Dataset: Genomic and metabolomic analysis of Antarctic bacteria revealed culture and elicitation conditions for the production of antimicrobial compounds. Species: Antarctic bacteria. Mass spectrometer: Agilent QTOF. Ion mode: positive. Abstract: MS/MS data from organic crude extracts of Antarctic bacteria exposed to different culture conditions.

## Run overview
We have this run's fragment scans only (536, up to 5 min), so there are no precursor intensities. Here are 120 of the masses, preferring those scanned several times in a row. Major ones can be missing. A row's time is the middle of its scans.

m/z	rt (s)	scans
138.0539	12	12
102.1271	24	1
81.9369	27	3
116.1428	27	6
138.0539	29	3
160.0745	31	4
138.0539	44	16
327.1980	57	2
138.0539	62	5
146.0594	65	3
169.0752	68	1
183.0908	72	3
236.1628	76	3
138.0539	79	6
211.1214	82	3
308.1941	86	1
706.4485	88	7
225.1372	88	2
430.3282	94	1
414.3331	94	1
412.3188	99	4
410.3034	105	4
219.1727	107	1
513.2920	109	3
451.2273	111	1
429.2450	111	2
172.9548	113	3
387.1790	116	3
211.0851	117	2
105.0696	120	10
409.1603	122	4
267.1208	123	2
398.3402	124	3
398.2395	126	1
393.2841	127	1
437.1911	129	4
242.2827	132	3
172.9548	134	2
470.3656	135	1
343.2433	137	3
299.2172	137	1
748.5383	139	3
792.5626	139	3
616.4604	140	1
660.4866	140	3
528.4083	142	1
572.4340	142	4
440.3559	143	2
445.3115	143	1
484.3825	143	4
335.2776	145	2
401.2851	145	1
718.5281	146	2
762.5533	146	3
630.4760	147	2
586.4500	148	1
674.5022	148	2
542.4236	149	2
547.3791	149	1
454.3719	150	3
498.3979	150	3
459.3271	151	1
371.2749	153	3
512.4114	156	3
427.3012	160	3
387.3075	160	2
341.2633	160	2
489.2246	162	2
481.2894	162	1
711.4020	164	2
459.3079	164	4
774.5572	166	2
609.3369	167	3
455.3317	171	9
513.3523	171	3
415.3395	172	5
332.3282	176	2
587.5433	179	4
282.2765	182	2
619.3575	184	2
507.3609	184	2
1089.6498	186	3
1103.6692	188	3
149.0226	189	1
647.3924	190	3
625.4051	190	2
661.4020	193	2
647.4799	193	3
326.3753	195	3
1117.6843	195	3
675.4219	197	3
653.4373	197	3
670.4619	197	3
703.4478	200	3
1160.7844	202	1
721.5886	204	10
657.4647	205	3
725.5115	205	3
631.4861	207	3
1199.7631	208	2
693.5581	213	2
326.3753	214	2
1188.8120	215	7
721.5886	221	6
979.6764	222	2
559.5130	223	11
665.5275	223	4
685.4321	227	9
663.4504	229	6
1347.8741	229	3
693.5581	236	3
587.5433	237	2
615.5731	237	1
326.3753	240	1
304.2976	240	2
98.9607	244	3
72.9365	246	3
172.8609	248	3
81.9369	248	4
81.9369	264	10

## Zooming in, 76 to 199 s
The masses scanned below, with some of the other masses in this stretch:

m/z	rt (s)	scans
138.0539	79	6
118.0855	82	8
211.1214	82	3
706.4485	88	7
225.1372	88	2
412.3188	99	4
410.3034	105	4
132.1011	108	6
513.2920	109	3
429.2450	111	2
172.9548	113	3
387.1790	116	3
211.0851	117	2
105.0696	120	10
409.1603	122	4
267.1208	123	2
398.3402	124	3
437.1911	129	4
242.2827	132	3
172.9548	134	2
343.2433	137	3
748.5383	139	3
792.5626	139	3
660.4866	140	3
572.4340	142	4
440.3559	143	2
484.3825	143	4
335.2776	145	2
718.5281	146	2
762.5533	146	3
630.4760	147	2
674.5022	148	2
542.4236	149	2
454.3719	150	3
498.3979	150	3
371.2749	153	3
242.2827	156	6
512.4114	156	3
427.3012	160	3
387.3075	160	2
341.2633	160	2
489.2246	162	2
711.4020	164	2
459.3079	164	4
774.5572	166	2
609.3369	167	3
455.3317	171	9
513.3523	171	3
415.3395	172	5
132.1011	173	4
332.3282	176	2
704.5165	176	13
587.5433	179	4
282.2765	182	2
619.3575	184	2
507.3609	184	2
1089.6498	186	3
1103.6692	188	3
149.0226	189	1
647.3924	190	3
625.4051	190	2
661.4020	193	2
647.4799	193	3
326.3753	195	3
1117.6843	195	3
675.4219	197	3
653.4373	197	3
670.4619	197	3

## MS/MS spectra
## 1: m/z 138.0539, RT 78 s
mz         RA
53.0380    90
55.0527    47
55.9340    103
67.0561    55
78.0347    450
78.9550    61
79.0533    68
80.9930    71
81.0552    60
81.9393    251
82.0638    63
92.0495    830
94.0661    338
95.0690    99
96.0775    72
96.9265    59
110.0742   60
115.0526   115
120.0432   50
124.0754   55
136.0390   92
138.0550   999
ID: The ion is C7H8NO2+. (p = 1.00). Class: Pyridines and derivatives.
Fragment ions:
- m/z 53.0380 C4H5+ (C3H3NO2 lost)
- m/z 55.0527 C4H7+ (C3HNO2 lost)
- m/z 78.0347 C5H4N+ (C2H4O2 lost)
- m/z 79.0533 C6H7+ (CHNO2 lost)
- m/z 82.0638 C5H8N+ (C2O2 lost)
- m/z 92.0495 C6H6N+ (CH2O2 lost)
- m/z 94.0661 C6H8N+ (CO2 lost)
- m/z 120.0432 C7H6NO+ (H2O lost)
- m/z 138.0550 precursor

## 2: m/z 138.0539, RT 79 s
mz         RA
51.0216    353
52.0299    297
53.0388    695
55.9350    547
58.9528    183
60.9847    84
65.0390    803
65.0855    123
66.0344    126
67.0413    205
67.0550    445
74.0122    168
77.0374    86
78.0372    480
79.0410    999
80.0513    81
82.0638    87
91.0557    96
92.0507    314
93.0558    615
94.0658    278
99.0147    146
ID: The ion is C7H8NO2+. (p = 1.00). Class: Pyridines and derivatives.
Fragment ions:
- m/z 51.0216 C4H3+ (C3H5NO2 lost)
- m/z 53.0388 C4H5+ (C3H3NO2 lost)
- m/z 65.0390 C5H5+ (C2H3NO2 lost)
- m/z 66.0344 C4H4N+ (C3H4O2 lost)
- m/z 67.0550 C5H7+ (C2HNO2 lost)
- m/z 77.0374 C6H5+ (CH3NO2 lost)
- m/z 82.0638 C5H8N+ (C2O2 lost)
- m/z 92.0507 C6H6N+ (CH2O2 lost)
- m/z 94.0658 C6H8N+ (CO2 lost)

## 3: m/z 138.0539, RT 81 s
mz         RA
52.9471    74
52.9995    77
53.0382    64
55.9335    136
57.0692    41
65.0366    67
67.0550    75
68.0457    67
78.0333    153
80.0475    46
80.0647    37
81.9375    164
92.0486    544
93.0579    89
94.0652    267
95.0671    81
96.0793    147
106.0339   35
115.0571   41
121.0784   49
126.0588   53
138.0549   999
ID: The ion is C7H8NO2+. (p = 1.00). Class: Pyridines and derivatives.
Fragment ions:
- m/z 53.0382 C4H5+ (C3H3NO2 lost)
- m/z 67.0550 C5H7+ (C2HNO2 lost)
- m/z 78.0333 C5H4N+ (C2H4O2 lost)
- m/z 92.0486 C6H6N+ (CH2O2 lost)
- m/z 94.0652 C6H8N+ (CO2 lost)
- m/z 138.0549 precursor

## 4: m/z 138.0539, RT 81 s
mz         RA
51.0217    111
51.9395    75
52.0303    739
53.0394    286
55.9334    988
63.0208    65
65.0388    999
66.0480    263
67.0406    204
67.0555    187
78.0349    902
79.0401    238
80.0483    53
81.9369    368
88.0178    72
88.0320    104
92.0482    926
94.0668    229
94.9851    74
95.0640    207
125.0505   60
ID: The ion is C7H8NO2+. (p = 1.00). Class: Pyridines and derivatives.
Fragment ions:
- m/z 51.0217 C4H3+ (C3H5NO2 lost)
- m/z 53.0394 C4H5+ (C3H3NO2 lost)
- m/z 65.0388 C5H5+ (C2H3NO2 lost)
- m/z 67.0555 C5H7+ (C2HNO2 lost)
- m/z 78.0349 C5H4N+ (C2H4O2 lost)
- m/z 80.0483 C5H6N+ (C2H2O2 lost)
- m/z 92.0482 C6H6N+ (CH2O2 lost)

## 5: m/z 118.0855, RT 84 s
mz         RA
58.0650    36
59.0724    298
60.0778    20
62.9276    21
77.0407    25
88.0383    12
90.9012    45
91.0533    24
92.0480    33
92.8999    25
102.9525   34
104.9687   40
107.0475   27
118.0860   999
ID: The ion is C5H12NO2+. (p = 1.00). Class: Carboxylic acids and derivatives.
Fragment ions:
- m/z 58.0650 C3H8N+ (C2H4O2 lost)
- m/z 88.0383 C3H6NO2+ (C2H6 lost)
- m/z 118.0860 precursor

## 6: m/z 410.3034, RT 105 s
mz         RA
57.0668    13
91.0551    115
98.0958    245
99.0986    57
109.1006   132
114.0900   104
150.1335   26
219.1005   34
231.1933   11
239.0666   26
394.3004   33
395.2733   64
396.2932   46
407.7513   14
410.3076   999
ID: The ion is C27H40NO2+. (p = 0.94).
Fragment ions:
- m/z 91.0551 C7H7+
- m/z 98.0958 C6H12N+
- m/z 109.1006 C8H13+
- m/z 114.0900 C6H12NO+
- m/z 410.3076 precursor

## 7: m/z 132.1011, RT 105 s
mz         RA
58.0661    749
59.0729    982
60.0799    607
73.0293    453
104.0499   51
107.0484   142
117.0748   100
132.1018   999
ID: The ion is C6H14NO2+. (p = 1.00). Class: Organonitrogen compounds.
Fragment ions:
- m/z 58.0661 C3H8N+ (C3H6O2 lost)
- m/z 60.0799 C3H10N+ (C3H4O2 lost)
- m/z 73.0293 C3H5O2+ (C3H9N lost)
- m/z 132.1018 precursor
Candidates for C6H13NO2 [M+H]+, with the chance of each:
- Beta-alanine betaine, C[N+](C)(C)CCC(=O)[O-] (44%)
- something else (56%)

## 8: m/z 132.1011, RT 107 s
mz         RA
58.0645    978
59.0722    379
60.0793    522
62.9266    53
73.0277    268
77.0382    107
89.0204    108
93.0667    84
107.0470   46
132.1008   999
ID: The ion is C6H14NO2+. (p = 1.00). Class: Organonitrogen compounds.
Fragment ions:
- m/z 58.0645 C3H8N+ (C3H6O2 lost)
- m/z 60.0793 C3H10N+ (C3H4O2 lost)
- m/z 73.0277 C3H5O2+ (C3H9N lost)
- m/z 132.1008 precursor
Candidates for C6H13NO2 [M+H]+, with the chance of each:
- Beta-alanine betaine, C[N+](C)(C)CCC(=O)[O-] (44%)
- something else (56%)

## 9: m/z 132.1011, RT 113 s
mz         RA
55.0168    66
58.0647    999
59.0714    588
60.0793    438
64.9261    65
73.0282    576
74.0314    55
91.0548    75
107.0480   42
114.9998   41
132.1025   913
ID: The ion is C6H14NO2+. (p = 1.00). Class: Organonitrogen compounds.
Fragment ions:
- m/z 55.0168 C3H3O+
- m/z 58.0647 C3H8N+ (C3H6O2 lost)
- m/z 60.0793 C3H10N+ (C3H4O2 lost)
- m/z 73.0282 C3H5O2+ (C3H9N lost)
- m/z 132.1025 precursor
Candidates for C6H13NO2 [M+H]+, with the chance of each:
- Beta-alanine betaine, C[N+](C)(C)CCC(=O)[O-] (44%)
- something else (56%)

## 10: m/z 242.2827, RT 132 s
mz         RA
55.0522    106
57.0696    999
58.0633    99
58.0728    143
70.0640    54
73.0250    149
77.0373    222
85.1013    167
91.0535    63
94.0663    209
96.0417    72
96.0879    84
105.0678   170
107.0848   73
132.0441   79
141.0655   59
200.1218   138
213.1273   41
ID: The ion is C16H36N+. (p = 0.97). Class: Organonitrogen compounds.
Fragment ions:
- m/z 57.0696 C4H9+
- m/z 58.0633 C3H8N+
- m/z 85.1013 C6H13+

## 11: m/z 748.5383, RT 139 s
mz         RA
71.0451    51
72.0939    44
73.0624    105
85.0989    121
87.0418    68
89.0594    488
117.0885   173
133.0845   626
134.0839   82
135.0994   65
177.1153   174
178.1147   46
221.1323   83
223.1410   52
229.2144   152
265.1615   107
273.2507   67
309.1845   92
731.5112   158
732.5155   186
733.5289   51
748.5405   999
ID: The ion is C36H78NO14+. (p = 0.93). Class: Organooxygen compounds.
Fragment ions:
- m/z 89.0594 C4H9O2+
- m/z 133.0845 C6H13O3+
- m/z 221.1323 C17H17+
- m/z 229.2144 C14H29O2+
- m/z 265.1615 C12H25O6+
- m/z 309.1845 C21H25O2+
- m/z 731.5112 C36H75O14+ (NH3 lost)
- m/z 732.5155 C35H74NO14+ (CH4 lost)
- m/z 748.5405 precursor

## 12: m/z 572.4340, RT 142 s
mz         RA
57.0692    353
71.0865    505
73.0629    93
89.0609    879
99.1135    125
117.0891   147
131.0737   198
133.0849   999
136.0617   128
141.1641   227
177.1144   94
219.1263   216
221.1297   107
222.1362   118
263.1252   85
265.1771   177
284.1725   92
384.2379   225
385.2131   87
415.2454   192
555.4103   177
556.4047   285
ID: The ion is C28H62NO10+. (p = 1.00). Class: Organooxygen compounds.
Fragment ions:
- m/z 57.0692 C4H9+
- m/z 71.0865 C5H11+
- m/z 73.0629 C4H9O+
- m/z 89.0609 C4H9O2+
- m/z 117.0891 C6H13O2+
- m/z 133.0849 C6H13O3+
- m/z 141.1641 C10H21+
- m/z 221.1297 C17H17+
- m/z 263.1252 C15H19O4+
- m/z 265.1771 C16H25O3+
- m/z 555.4103 C28H59O10+ (NH3 lost)
- m/z 556.4047 C27H58NO10+ (CH4 lost)

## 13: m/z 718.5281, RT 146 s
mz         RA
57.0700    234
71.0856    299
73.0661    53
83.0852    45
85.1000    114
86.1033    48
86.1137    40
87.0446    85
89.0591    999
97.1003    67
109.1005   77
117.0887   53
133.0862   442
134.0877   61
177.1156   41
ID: C35H76NO13+; most likely C35H72O13 as [M+NH4]+. No structure assigned. (p = 0.96). Class: Organooxygen compounds.
Fragment ions:
- m/z 57.0700 C4H9+
- m/z 71.0856 C5H11+
- m/z 73.0661 C4H9O+
- m/z 83.0852 C6H11+
- m/z 85.1000 C6H13+
- m/z 87.0446 C4H7O2+
- m/z 89.0591 C4H9O2+
- m/z 97.1003 C7H13+
- m/z 109.1005 C8H13+
- m/z 133.0862 C6H13O3+
Candidates for C35H72O13 [M+NH4]+, with the chance of each:
- CCCCCCCCCCCOCCOCCOCCOCCOCCOCCOCCOCCOCCOCCOCCOCCO (48%)
- something else (52%)

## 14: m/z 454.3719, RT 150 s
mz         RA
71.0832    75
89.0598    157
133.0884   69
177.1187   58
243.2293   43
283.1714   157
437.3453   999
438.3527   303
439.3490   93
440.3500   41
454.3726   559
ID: C23H52NO7+; most likely C23H48O7 as [M+NH4]+. No structure assigned. (p = 0.95). Class: Organooxygen compounds.
Fragment ions:
- m/z 89.0598 C4H9O2+
- m/z 243.2293 C15H31O2+
- m/z 283.1714 C12H27O7+
- m/z 437.3453 C23H49O7+ (NH3 lost)
- m/z 454.3726 precursor
Candidates for C23H48O7 [M+NH4]+, with the chance of each:
- CCCCCCCCCCCOCCOCCOCCOCCOCCOCCO (50%)
- something else (50%)

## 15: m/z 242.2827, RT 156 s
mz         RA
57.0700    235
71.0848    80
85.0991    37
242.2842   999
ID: The ion is C16H36N+. (p = 1.00). Class: Organonitrogen compounds.
Fragment ions:
- m/z 57.0700 C4H9+
- m/z 71.0848 C5H11+
- m/z 242.2842 precursor

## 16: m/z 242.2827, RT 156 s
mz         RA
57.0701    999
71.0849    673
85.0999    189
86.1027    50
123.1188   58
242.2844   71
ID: The ion is C16H36N+. (p = 1.00). Class: Organonitrogen compounds.
Fragment ions:
- m/z 57.0701 C4H9+
- m/z 71.0849 C5H11+
- m/z 85.0999 C6H13+
- m/z 242.2844 precursor

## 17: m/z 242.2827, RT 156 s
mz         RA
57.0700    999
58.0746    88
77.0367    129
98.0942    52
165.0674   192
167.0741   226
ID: The ion is C16H36N+. (p = 0.98). Class: Organonitrogen compounds.
Fragment ions:
- m/z 57.0700 C4H9+

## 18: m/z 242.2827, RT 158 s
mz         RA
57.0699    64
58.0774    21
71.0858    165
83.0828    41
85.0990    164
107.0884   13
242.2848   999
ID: The ion is C16H36N+. (p = 1.00). Class: Organonitrogen compounds.
Fragment ions:
- m/z 57.0699 C4H9+
- m/z 71.0858 C5H11+
- m/z 242.2848 precursor

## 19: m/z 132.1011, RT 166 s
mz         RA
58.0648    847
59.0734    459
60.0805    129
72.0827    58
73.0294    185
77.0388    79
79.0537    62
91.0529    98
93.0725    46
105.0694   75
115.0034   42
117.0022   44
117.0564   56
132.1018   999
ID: The ion is C6H14NO2+. (p = 1.00). Class: Organonitrogen compounds.
Fragment ions:
- m/z 58.0648 C3H8N+ (C3H6O2 lost)
- m/z 60.0805 C3H10N+ (C3H4O2 lost)
- m/z 73.0294 C3H5O2+ (C3H9N lost)
- m/z 79.0537 C6H7+ (2 H2O + NH3 lost)
- m/z 132.1018 precursor
Candidates for C6H13NO2 [M+H]+, with the chance of each:
- Beta-alanine betaine, C[N+](C)(C)CCC(=O)[O-] (43%)
- something else (57%)

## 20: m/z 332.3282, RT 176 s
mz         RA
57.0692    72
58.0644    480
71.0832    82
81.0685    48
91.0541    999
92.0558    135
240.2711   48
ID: [M]+ of C23H42N: Benzyl-dimethyl-tetradecylammonium, CCCCCCCCCCCCCC[N+](C)(C)Cc1ccccc1, or an isomer much like it. (p = 0.93). Class: Benzene and substituted derivatives.
Fragment ions:
- m/z 57.0692 C4H9+
- m/z 58.0644 C3H8N+
- m/z 81.0685 C6H9+
- m/z 91.0541 C7H7+

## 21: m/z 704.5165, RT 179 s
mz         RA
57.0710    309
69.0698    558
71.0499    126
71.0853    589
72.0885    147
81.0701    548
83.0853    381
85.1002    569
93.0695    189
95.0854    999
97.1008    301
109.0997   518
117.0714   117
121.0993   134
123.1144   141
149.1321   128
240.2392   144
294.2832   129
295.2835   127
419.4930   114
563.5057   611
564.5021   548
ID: Lipid: PE 33:1 (C38H74NO8P, [M+H]+).
Fragment ions:
- m/z 57.0710 C4H9+
- m/z 69.0698 C5H9+
- m/z 71.0499 C4H7O+
- m/z 71.0853 C5H11+
- m/z 81.0701 C6H9+
- m/z 83.0853 C6H11+
- m/z 85.1002 C6H13+
- m/z 93.0695 C7H9+
- m/z 95.0854 C7H11+
- m/z 97.1008 C7H13+
- m/z 109.0997 C8H13+
- m/z 121.0993 C9H13+
- m/z 149.1321 C11H17+
- m/z 563.5057 C36H67O4+

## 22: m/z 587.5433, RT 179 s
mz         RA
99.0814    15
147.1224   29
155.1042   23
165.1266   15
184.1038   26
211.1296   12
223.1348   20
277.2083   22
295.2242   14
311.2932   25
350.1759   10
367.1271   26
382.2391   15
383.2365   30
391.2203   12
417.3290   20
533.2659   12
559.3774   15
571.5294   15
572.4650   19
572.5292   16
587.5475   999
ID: The ion is C36H72N2NaO2+. This ion alone may not settle the call.

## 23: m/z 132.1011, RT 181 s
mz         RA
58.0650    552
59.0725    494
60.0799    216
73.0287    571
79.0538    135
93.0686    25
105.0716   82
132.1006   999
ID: The ion is C6H14NO2+. (p = 1.00). Class: Organonitrogen compounds.
Fragment ions:
- m/z 58.0650 C3H8N+ (C3H6O2 lost)
- m/z 60.0799 C3H10N+ (C3H4O2 lost)
- m/z 73.0287 C3H5O2+ (C3H9N lost)
- m/z 79.0538 C6H7+ (2 H2O + NH3 lost)
- m/z 132.1006 precursor
Candidates for C6H13NO2 [M+H]+, with the chance of each:
- Beta-alanine betaine, C[N+](C)(C)CCC(=O)[O-] (45%)
- something else (55%)

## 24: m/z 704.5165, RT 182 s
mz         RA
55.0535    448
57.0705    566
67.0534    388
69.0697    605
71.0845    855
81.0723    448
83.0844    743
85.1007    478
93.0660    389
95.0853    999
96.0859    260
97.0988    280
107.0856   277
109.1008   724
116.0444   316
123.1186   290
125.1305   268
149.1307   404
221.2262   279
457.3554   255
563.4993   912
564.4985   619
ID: phosphatidylethanolamine; PE 33:1; C38H74NO8P; [M+H]+.
Fragment ions:
- m/z 55.0535 C4H7+
- m/z 57.0705 C4H9+
- m/z 67.0534 C5H7+
- m/z 69.0697 C5H9+
- m/z 71.0845 C5H11+
- m/z 83.0844 C6H11+
- m/z 85.1007 C6H13+
- m/z 95.0853 C7H11+
- m/z 107.0856 C8H11+
- m/z 109.1008 C8H13+
- m/z 125.1305 C9H17+
- m/z 149.1307 C11H17+
- m/z 221.2262 C16H29+
- m/z 563.4993 C36H67O4+
- m/z 564.4985 C35H66NO4+

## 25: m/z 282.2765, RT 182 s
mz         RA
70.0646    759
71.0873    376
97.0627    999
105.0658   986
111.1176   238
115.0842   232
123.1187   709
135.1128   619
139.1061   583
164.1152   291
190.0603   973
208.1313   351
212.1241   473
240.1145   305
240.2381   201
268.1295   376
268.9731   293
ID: The ion is C18H36NO+. A better scan would help confirm this. Some main peaks are unassigned, so the spectrum may be mixed.

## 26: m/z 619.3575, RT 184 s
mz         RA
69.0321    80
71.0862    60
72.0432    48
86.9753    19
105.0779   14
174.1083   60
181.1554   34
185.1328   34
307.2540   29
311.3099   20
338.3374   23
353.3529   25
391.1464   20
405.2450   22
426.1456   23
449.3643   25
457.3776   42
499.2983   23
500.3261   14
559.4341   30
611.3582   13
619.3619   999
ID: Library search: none. Formula: undetermined. Small ions: 72.0432 C3H6NO+, 71.0862 C5H11+.

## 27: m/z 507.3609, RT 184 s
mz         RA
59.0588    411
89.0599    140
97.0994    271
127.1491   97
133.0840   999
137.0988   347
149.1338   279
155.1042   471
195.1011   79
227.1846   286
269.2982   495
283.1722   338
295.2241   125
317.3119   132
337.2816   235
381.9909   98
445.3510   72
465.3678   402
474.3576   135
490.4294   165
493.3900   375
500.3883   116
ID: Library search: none. Formula: undetermined. Small ions: 127.1491 C9H19+, 97.0994 C7H13+, 89.0599 C4H9O2+, 59.0588 C2H7N2+.

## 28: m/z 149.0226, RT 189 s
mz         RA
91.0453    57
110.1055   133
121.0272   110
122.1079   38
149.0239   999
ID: Best ion formula, uncertain: C8H5O3+.

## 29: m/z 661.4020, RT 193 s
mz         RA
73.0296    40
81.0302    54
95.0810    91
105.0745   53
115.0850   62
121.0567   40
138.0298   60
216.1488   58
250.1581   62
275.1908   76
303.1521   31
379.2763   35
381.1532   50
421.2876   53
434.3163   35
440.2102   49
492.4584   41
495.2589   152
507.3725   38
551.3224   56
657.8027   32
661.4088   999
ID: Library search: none. Formula: undetermined. Small ions: 115.0850 C5H11N2O+, 73.0296 C3H5O2+.

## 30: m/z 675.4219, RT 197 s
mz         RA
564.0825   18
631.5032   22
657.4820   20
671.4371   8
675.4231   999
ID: Best ion formula, uncertain: C40H60NaO7+. A better scan would help confirm this.

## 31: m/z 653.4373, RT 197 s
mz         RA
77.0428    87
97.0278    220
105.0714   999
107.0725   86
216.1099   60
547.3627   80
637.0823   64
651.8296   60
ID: Best ion formula, uncertain: C40H61O7+. This ion alone may not settle the call.

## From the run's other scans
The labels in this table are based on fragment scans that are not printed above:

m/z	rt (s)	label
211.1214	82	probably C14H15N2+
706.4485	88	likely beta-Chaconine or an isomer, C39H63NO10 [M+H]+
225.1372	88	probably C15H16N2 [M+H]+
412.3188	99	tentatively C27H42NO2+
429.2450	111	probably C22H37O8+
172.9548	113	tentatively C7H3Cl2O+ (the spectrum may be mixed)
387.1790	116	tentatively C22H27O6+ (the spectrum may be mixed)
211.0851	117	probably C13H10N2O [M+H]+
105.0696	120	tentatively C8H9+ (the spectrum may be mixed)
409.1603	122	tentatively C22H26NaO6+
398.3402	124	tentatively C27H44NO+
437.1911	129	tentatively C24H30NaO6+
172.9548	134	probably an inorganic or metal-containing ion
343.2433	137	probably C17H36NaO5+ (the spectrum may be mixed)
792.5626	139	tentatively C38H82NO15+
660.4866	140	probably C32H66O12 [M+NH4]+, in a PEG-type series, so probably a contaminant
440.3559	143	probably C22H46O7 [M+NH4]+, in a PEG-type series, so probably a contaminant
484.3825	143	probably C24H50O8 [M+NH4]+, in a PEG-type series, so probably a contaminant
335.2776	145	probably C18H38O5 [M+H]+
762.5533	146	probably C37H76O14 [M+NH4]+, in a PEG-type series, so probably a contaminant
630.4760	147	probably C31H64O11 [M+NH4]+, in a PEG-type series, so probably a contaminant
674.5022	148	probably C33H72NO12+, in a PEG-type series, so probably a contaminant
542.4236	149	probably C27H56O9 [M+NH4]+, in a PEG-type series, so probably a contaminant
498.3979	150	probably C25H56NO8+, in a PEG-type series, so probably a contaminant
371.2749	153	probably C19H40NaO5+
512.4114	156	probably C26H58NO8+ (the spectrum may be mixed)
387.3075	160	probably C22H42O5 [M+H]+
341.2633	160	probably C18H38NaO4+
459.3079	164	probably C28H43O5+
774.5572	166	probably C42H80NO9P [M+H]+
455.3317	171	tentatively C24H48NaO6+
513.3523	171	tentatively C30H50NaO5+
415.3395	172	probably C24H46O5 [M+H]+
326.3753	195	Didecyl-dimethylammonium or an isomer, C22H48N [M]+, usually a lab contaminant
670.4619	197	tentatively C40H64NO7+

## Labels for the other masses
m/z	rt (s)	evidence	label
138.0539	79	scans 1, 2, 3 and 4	C7H8NO2+
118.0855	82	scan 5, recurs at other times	C5H12NO2+ (perhaps background, or a peak's tail)
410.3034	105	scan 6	C27H40NO2+
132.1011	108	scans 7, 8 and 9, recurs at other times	C6H14NO2+ (perhaps background, or a peak's tail)
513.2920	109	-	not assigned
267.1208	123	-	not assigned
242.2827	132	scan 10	C16H36N+
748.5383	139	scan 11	C36H78NO14+
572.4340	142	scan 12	C28H62NO10+, in a PEG-type series, so probably a contaminant
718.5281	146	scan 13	probably C35H72O13 [M+NH4]+, in a PEG-type series, so probably a contaminant
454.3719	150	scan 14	probably C23H48O7 [M+NH4]+, in a PEG-type series, so probably a contaminant
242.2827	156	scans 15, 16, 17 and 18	C16H36N+
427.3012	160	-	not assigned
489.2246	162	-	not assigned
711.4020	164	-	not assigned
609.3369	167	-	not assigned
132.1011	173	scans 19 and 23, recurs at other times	C6H14NO2+ (perhaps background, or a peak's tail)
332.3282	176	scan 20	Benzyl-dimethyl-tetradecylammonium or an isomer, C23H42N [M]+, usually a lab contaminant
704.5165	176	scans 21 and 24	PE 33:1, C38H74NO8P [M+H]+
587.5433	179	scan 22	probably C36H72N2NaO2+
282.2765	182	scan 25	probably C18H36NO+ (the spectrum may be mixed)
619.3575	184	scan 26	not assigned
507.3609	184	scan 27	not assigned
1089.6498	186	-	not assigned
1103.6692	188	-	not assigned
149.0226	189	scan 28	tentatively C8H5O3+
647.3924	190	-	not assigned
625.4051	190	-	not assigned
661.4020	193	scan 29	not assigned
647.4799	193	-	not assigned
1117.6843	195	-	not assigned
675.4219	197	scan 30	tentatively C40H60NaO7+
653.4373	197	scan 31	tentatively C40H61O7+